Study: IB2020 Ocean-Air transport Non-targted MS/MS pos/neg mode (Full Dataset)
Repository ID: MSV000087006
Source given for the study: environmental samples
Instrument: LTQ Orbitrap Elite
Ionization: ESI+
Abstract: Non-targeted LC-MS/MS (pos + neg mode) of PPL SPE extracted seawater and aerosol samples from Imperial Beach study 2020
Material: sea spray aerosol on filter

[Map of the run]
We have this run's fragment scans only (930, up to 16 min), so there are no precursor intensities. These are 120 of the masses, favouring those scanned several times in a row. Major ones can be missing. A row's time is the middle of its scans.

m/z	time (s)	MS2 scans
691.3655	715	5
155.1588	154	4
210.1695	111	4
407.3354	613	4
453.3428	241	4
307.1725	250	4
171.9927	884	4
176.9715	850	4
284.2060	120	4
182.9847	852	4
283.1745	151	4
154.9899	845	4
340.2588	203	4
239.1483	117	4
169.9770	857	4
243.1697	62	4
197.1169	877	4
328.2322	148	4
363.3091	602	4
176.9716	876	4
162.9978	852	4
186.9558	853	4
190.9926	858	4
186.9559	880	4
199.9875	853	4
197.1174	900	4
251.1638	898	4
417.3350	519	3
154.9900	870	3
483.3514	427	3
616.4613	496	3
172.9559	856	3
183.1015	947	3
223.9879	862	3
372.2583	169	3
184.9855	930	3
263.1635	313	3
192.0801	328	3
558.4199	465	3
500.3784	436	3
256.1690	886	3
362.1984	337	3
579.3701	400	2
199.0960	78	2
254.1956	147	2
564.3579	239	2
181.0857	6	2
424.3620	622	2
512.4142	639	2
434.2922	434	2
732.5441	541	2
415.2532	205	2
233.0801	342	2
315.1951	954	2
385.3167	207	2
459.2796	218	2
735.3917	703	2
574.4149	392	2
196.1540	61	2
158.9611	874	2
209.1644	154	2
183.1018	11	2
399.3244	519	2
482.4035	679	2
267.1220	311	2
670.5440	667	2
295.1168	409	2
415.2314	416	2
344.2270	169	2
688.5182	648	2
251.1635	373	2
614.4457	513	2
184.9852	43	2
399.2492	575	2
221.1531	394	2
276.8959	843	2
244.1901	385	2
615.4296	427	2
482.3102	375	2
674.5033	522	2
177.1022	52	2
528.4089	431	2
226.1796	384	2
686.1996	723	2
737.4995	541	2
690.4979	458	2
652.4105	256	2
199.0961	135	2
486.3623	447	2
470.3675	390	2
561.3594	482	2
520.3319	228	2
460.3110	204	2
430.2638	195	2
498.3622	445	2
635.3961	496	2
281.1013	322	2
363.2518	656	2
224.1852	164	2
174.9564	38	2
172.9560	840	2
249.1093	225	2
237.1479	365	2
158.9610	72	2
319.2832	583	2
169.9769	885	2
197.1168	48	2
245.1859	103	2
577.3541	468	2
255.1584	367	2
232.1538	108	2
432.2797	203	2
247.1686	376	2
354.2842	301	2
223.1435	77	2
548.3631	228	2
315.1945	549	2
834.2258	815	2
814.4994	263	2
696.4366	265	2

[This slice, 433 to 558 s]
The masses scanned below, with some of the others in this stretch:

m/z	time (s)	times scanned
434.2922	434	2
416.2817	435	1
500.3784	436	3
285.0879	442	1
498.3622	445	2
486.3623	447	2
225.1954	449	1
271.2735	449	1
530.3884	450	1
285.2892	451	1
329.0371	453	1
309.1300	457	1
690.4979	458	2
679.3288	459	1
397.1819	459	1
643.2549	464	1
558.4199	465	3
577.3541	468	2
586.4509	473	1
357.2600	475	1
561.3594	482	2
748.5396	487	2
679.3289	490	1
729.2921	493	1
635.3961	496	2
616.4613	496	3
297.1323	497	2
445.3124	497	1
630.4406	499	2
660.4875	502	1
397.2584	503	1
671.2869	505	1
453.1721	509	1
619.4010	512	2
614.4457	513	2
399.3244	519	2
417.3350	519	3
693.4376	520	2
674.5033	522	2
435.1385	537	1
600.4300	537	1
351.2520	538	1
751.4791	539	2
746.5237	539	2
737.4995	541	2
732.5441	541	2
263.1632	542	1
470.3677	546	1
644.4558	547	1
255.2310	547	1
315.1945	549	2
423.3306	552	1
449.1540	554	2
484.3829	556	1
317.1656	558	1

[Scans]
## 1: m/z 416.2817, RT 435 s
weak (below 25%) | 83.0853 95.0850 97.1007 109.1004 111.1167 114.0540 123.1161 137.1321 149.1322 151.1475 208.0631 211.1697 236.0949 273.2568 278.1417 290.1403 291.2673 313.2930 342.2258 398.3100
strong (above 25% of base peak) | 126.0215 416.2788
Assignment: Tentatively the lipid FA 20:2 amide of taurine (C22H41NO4S, [M+H]+).
Fragment ions: m/z 416.2788 precursor; m/z 291.2673 C20H35O+ (loss of C2H7NO3S); m/z 290.1403 C13H24NO4S+ (loss of C9H18); m/z 278.1417 C12H24NO4S+ (loss of C10H18); m/z 273.2568 C20H33+; m/z 236.0949 C9H18NO4S+ (loss of C13H24); m/z 208.0631 C7H14NO4S+; m/z 151.1475 C11H19+; m/z 149.1322 C11H17+; m/z 137.1321 C10H17+; m/z 126.0215 C2H8NO3S+; m/z 123.1161 C9H15+; m/z 114.0540 C5H8NO2+; m/z 111.1167 C8H15+; m/z 109.1004 C8H13+; m/z 97.1007 C7H13+; m/z 95.0850 C7H11+; m/z 83.0853 C6H11+

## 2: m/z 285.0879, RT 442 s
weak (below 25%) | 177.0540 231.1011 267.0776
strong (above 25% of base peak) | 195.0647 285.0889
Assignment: Tentative composition C14H18ClO4+.
Fragment ions: m/z 285.0889 precursor; m/z 267.0776 C14H16ClO3+ (loss of H2O); m/z 231.1011 C14H15O3+; m/z 195.0647 C10H11O4+ (loss of C4H7Cl); m/z 177.0540 C10H9O3+ (loss of C4H9ClO)

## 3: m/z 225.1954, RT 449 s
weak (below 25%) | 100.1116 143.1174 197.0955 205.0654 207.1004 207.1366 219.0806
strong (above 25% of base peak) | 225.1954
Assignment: Likely Dicyclohexylurea, O=C(NC1CCCCC1)NC1CCCCC1 (C13H24N2O, [M+H]+). Class: Organic carbonic acids and derivatives.
Possible structures for C13H24N2O [M+H]+ (probability): Dicyclohexylurea, O=C(NC1CCCCC1)NC1CCCCC1 (0.83); not listed (0.17)
Fragment ions: m/z 225.1954 precursor; m/z 143.1174 C7H15N2O+ (loss of C6H10); m/z 100.1116 C6H14N+ (loss of C7H11NO)

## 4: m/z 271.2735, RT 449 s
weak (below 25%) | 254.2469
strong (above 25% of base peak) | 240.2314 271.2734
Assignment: Likely formula C16H34N2O ([M+H]+, ion C16H35N2O+).
Fragment ions: m/z 271.2734 precursor; m/z 254.2469 C16H32NO+ (loss of NH3); m/z 240.2314 C15H30NO+ (loss of CH5N)

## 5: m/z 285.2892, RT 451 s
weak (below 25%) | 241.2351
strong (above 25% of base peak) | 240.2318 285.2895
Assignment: Tentatively N-[3-(Dimethylamino)propyl]dodecanamide, CCCCCCCCCCCC(=O)NCCCN(C)C or a related isomer (C17H36N2O, [M+H]+).
Fragment ions: m/z 285.2895 precursor; m/z 240.2318 C15H30NO+ (loss of C2H7N)

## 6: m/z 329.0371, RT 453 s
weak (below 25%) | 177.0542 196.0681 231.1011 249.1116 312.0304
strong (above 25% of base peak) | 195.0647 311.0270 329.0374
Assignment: Likely formula C14H17BrO4 ([M+H]+, ion C14H18BrO4+).
Possible structures for C14H17BrO4 [M+H]+ (probability): COc1cc2c(cc1C(C)=O)C(O)C(Br)C(C)(C)O2 (0.43); not listed (0.57)
Fragment ions: m/z 329.0374 precursor; m/z 311.0270 C14H16BrO3+ (loss of H2O); m/z 249.1116 C14H17O4+ (loss of HBr); m/z 231.1011 C14H15O3+; m/z 195.0647 C10H11O4+ (loss of C4H7Br); m/z 177.0542 C10H9O3+ (loss of C4H9BrO)

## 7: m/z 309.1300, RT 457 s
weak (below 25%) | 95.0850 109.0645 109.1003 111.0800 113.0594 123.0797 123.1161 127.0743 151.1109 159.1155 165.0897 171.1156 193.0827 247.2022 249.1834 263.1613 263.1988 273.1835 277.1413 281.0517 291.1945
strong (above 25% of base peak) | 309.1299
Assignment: Tentative composition C14H22NaO6+.

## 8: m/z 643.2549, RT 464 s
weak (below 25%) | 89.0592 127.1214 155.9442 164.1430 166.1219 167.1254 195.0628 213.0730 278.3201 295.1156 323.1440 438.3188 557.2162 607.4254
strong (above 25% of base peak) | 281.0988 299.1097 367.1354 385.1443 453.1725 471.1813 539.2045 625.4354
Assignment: Likely CC(O)CC(=O)OC(C)CC(=O)OC(C)CC(=O)OC(C)CC(=O)OC(C)CC(=O)OC(C)CC(=O)OC(C)CC(=O)O (C28H44O15, [M+Na]+). Class: Carboxylic acids and derivatives.
Possible structures for C28H44O15 [M+Na]+ (probability): CC(O)CC(=O)OC(C)CC(=O)OC(C)CC(=O)OC(C)CC(=O)OC(C)CC(=O)OC(C)CC(=O)OC(C)CC(=O)O (0.76); not listed (0.24)
Fragment ions: m/z 557.2162 C24H38NaO13+ (loss of C4H6O2); m/z 471.1813 C20H32NaO11+ (loss of C8H12O4); m/z 385.1443 C16H26NaO9+; m/z 367.1354 C16H24NaO8+; m/z 323.1440 C15H24NaO6+; m/z 299.1097 C12H20NaO7+; m/z 295.1156 C15H19O6+; m/z 281.0988 C12H18NaO6+; m/z 213.0730 C8H14NaO5+; m/z 195.0628 C8H12NaO4+; m/z 89.0592 C4H9O2+

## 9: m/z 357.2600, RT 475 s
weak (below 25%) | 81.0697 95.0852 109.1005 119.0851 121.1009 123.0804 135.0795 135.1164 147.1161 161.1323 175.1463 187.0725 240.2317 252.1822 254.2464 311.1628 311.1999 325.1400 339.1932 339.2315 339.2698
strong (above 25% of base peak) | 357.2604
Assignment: Small ions: 161.1323 C12H17+, 147.1161 C11H15+, 135.1164 C10H15+, 123.0804 C8H11O+, 121.1009 C9H13+, 119.0851 C9H11+, 109.1005 C8H13+, 95.0852 C7H11+, 81.0697 C6H9+. Formula: undetermined. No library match.

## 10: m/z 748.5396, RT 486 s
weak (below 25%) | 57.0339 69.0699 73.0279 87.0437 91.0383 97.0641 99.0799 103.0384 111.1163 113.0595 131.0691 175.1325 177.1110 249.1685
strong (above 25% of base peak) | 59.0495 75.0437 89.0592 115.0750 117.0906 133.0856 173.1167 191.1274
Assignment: Likely formula C36H74O14 ([M+NH4]+, ion C36H78NO14+).
Possible structures for C36H74O14 [M+NH4]+ (probability): CC(O)COC(C)COC(C)COC(C)COC(C)COC(C)COC(C)COC(C)COC(C)COC(C)COC(C)COCC(O)CO (in silico) (0.04); OCCCOCCCOCCCOCCCOCC(COCCCOCCCOCCCOCCCO)OCCCOCCCOCCCO (0.03); CC(O)COC(C)COC(C)COC(C)COC(C)COC(C)COC(C)COC(C)COC(C)COC(C)COC(C)COC(CO)CO (in silico) (0.03); not listed (0.90)
Fragment ions: m/z 249.1685 C12H25O5+; m/z 191.1274 C9H19O4+; m/z 177.1110 C8H17O4+; m/z 175.1325 C9H19O3+; m/z 173.1167 C9H17O3+; m/z 133.0856 C6H13O3+; m/z 131.0691 C6H11O3+; m/z 117.0906 C6H13O2+; m/z 115.0750 C6H11O2+; m/z 113.0595 C6H9O2+; m/z 111.1163 C8H15+; m/z 103.0384 C4H7O3+; m/z 99.0799 C6H11O+; m/z 97.0641 C6H9O+; m/z 91.0383 C3H7O3+; m/z 89.0592 C4H9O2+; m/z 87.0437 C4H7O2+; m/z 75.0437 C3H7O2+; m/z 73.0279 C3H5O2+; m/z 69.0699 C5H9+; m/z 59.0495 C3H7O+; m/z 57.0339 C3H5O+

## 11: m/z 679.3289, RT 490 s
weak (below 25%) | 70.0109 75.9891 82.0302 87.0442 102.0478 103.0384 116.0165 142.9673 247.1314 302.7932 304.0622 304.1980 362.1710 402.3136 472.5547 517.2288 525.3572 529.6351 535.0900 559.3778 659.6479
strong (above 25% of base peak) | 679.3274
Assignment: Small ions: 103.0384 C4H7O3+, 87.0442 C4H7O2+. Formula: undetermined. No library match.

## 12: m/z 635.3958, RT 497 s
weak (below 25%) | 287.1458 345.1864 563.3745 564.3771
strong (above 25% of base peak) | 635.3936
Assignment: Likely formula C30H60O12 ([M+Na]+, ion C30H60NaO12+). Another ion of the same compound would help confirm this.
Fragment ions: m/z 635.3936 precursor; m/z 563.3745 C27H56NaO10+ (loss of C3H4O2); m/z 345.1864 C15H30NaO7+; m/z 287.1458 C12H24NaO6+

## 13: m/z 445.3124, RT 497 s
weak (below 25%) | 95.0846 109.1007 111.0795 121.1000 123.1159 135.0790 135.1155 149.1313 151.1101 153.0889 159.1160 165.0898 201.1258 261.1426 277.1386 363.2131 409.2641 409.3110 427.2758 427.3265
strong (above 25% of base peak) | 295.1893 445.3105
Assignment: Small ions: 159.1160 C12H15+, 149.1313 C11H17+, 123.1159 C9H15+, 109.1007 C8H13+, 95.0846 C7H11+. Formula: undetermined. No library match.

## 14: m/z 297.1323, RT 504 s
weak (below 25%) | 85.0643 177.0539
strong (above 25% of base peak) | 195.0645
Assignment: Likely formula C15H20O6 ([M+H]+, ion C15H21O6+).
Fragment ions: m/z 195.0645 C10H11O4+ (loss of C5H10O2); m/z 177.0539 C10H9O3+ (loss of C5H12O3); m/z 85.0643 C5H9O+

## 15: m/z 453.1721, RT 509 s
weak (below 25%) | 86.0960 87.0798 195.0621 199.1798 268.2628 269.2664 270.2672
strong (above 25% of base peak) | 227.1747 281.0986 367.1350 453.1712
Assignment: Small ions: 87.0798 C5H11O+, 86.0960 C5H12N+. Commonly read as 86.0960 (leucine or isoleucine immonium), though other structures fit. Formula: undetermined. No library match.

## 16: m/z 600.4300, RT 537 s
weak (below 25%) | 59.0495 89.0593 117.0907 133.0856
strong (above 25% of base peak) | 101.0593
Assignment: Likely formula C29H58O11 ([M+NH4]+, ion C29H62NO11+).
Fragment ions: m/z 133.0856 C6H13O3+; m/z 117.0907 C6H13O2+; m/z 101.0593 C5H9O2+; m/z 89.0593 C4H9O2+; m/z 59.0495 C3H7O+

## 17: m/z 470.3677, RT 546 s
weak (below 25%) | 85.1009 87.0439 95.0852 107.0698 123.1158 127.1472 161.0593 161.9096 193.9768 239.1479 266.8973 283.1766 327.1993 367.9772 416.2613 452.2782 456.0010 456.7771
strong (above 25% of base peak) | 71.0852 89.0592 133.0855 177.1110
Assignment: [M+NH4]+ of C23H48O8; best candidate, uncertain: CCCCCCCCCOCCOCCOCCOCCOCCOCCOCCO. Class: Organooxygen compounds.
Possible structures for C23H48O8 [M+NH4]+ (probability): CCCCCCCCCOCCOCCOCCOCCOCCOCCOCCO (0.58); not listed (0.42)
Fragment ions: m/z 327.1993 C14H31O8+ (loss of C9H21N); m/z 239.1479 C10H23O6+; m/z 177.1110 C8H17O4+; m/z 161.0593 C10H9O2+; m/z 133.0855 C6H13O3+; m/z 127.1472 C9H19+; m/z 123.1158 C9H15+; m/z 107.0698 C4H11O3+; m/z 95.0852 C7H11+; m/z 89.0592 C4H9O2+; m/z 87.0439 C4H7O2+; m/z 85.1009 C6H13+; m/z 71.0852 C5H11+

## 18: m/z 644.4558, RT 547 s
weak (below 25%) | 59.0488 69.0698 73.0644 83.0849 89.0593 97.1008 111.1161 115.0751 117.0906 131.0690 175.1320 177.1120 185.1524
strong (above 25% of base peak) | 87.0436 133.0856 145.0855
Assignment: Likely formula C31H62O12 ([M+NH4]+, ion C31H66NO12+).
Fragment ions: m/z 185.1524 C11H21O2+; m/z 177.1120 C8H17O4+; m/z 175.1320 C9H19O3+; m/z 145.0855 C7H13O3+; m/z 133.0856 C6H13O3+; m/z 131.0690 C6H11O3+; m/z 117.0906 C6H13O2+; m/z 115.0751 C6H11O2+; m/z 111.1161 C8H15+; m/z 97.1008 C7H13+; m/z 89.0593 C4H9O2+; m/z 87.0436 C4H7O2+; m/z 83.0849 C6H11+; m/z 73.0644 C4H9O+; m/z 69.0698 C5H9+; m/z 59.0488 C3H7O+

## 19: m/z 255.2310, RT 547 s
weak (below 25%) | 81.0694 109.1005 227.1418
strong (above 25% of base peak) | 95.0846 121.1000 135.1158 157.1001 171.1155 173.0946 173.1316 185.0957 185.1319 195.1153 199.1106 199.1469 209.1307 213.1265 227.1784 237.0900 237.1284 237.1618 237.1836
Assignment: Tentative composition C16H31O2+.

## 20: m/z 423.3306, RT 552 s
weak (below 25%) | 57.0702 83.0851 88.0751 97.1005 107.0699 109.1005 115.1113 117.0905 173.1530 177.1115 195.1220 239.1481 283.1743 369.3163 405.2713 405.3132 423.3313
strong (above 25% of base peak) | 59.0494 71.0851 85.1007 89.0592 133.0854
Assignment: Tentatively CCCCCCCCCCOCCOCCOCCOCCOCCOCCO or a related isomer (C22H46O7, [M+H]+). Class: Organooxygen compounds.
Fragment ions: m/z 423.3313 precursor; m/z 283.1743 C12H27O7+ (loss of C10H20); m/z 239.1481 C10H23O6+ (loss of C12H24O); m/z 195.1220 C8H19O5+; m/z 177.1115 C8H17O4+; m/z 173.1530 C10H21O2+; m/z 133.0854 C6H13O3+; m/z 117.0905 C6H13O2+; m/z 115.1113 C7H15O+; m/z 109.1005 C8H13+; m/z 107.0699 C4H11O3+; m/z 97.1005 C7H13+; m/z 89.0592 C4H9O2+; m/z 85.1007 C6H13+; m/z 83.0851 C6H11+; m/z 71.0851 C5H11+; m/z 59.0494 C3H7O+; m/z 57.0702 C4H9+

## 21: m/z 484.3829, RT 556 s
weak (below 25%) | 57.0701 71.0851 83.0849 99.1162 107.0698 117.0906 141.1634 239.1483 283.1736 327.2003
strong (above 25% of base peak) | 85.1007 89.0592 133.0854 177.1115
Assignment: Tentatively CCCCCCCCCCOCCOCCOCCOCCOCCOCCOCCO or a related isomer (C24H50O8, [M+NH4]+). Class: Organooxygen compounds.
Fragment ions: m/z 327.2003 C14H31O8+ (loss of C10H23N); m/z 283.1736 C12H27O7+; m/z 239.1483 C10H23O6+; m/z 177.1115 C8H17O4+; m/z 141.1634 C10H21+; m/z 133.0854 C6H13O3+; m/z 117.0906 C6H13O2+; m/z 107.0698 C4H11O3+; m/z 99.1162 C7H15+; m/z 89.0592 C4H9O2+; m/z 85.1007 C6H13+; m/z 83.0849 C6H11+; m/z 71.0851 C5H11+; m/z 57.0701 C4H9+

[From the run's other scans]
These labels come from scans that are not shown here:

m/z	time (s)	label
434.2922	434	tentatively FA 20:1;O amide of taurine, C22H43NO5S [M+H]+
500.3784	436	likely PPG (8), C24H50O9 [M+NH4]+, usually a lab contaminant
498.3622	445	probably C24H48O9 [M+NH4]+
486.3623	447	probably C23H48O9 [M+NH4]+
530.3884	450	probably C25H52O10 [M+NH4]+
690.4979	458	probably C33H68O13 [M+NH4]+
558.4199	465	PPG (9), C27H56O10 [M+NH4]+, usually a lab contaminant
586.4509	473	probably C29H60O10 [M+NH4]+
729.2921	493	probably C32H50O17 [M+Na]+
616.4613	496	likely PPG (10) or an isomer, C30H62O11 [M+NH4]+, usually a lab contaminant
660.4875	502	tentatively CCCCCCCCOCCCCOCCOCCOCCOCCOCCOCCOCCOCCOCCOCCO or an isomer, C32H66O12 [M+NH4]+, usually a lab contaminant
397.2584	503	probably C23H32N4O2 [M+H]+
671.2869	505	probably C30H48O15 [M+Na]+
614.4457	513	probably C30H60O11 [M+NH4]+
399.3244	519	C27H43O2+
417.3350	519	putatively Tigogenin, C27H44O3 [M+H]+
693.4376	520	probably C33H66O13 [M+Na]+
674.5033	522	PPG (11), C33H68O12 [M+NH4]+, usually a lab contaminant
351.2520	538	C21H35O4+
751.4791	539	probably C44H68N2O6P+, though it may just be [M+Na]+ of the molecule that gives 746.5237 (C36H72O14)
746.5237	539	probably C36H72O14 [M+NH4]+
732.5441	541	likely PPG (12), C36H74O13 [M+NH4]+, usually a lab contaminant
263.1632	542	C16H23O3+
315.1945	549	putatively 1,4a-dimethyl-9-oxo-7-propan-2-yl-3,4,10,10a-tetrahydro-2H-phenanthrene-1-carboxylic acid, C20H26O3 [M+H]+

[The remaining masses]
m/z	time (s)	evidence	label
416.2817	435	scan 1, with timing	tentatively FA 20:2 amide of taurine, C22H41NO4S [M+H]+, though it may just be [M+H-H2O]+ of the molecule that gives 434.2922 (tentatively FA 20:1;O amide of taurine)
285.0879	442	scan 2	tentatively C14H18ClO4+
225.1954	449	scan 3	likely Dicyclohexylurea, C13H24N2O [M+H]+, usually a lab contaminant
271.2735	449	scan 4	probably C16H34N2O [M+H]+
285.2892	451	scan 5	tentatively N-[3-(Dimethylamino)propyl]dodecanamide or an isomer, C17H36N2O [M+H]+, usually a lab contaminant
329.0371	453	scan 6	probably C14H17BrO4 [M+H]+
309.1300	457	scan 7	tentatively C14H22NaO6+
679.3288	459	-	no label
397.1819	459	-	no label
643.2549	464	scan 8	likely CC(O)CC(=O)OC(C)CC(=O)OC(C)CC(=O)OC(C)CC(=O)OC(C)CC(=O)OC(C)CC(=O)OC(C)CC(=O)O, C28H44O15 [M+Na]+, usually a lab contaminant
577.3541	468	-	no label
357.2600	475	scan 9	no label
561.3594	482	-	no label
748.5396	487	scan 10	probably C36H74O14 [M+NH4]+
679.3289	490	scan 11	no label
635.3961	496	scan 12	probably C30H60O12 [M+Na]+
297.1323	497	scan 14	probably C15H20O6 [M+H]+
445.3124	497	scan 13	no label
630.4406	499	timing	probably [M+NH4]+ of the molecule that gives 635.3961 (C30H60O12)
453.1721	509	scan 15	no label
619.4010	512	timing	probably [M+Na]+ of the molecule that gives 614.4457 (C30H60O11)
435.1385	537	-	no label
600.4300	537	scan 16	probably C29H58O11 [M+NH4]+
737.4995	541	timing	probably [M+Na]+ of the molecule that gives 732.5441 (likely PPG (12)), usually a lab contaminant
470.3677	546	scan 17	tentatively CCCCCCCCCOCCOCCOCCOCCOCCOCCOCCO, C23H48O8 [M+NH4]+, usually a lab contaminant
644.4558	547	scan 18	probably C31H62O12 [M+NH4]+
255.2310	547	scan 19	tentatively C16H31O2+
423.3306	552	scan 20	tentatively CCCCCCCCCCOCCOCCOCCOCCOCCOCCO or an isomer, C22H46O7 [M+H]+, usually a lab contaminant
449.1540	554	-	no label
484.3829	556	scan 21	tentatively CCCCCCCCCCOCCOCCOCCOCCOCCOCCOCCO or an isomer, C24H50O8 [M+NH4]+, usually a lab contaminant
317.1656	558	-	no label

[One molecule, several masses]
- At 496 s, 2 masses probably come from one molecule, C30H60O12: 635.3961 [M+Na]+ and 630.4406 [M+NH4]+.
- At 513 s, 2 masses probably come from one molecule, C30H60O11: 614.4457 [M+NH4]+ and 619.4010 [M+Na]+.
- At 541 s, 2 masses probably come from one molecule, likely PPG (12) (C36H74O13), usually a lab contaminant: 732.5441 [M+NH4]+ and 737.4995 [M+Na]+.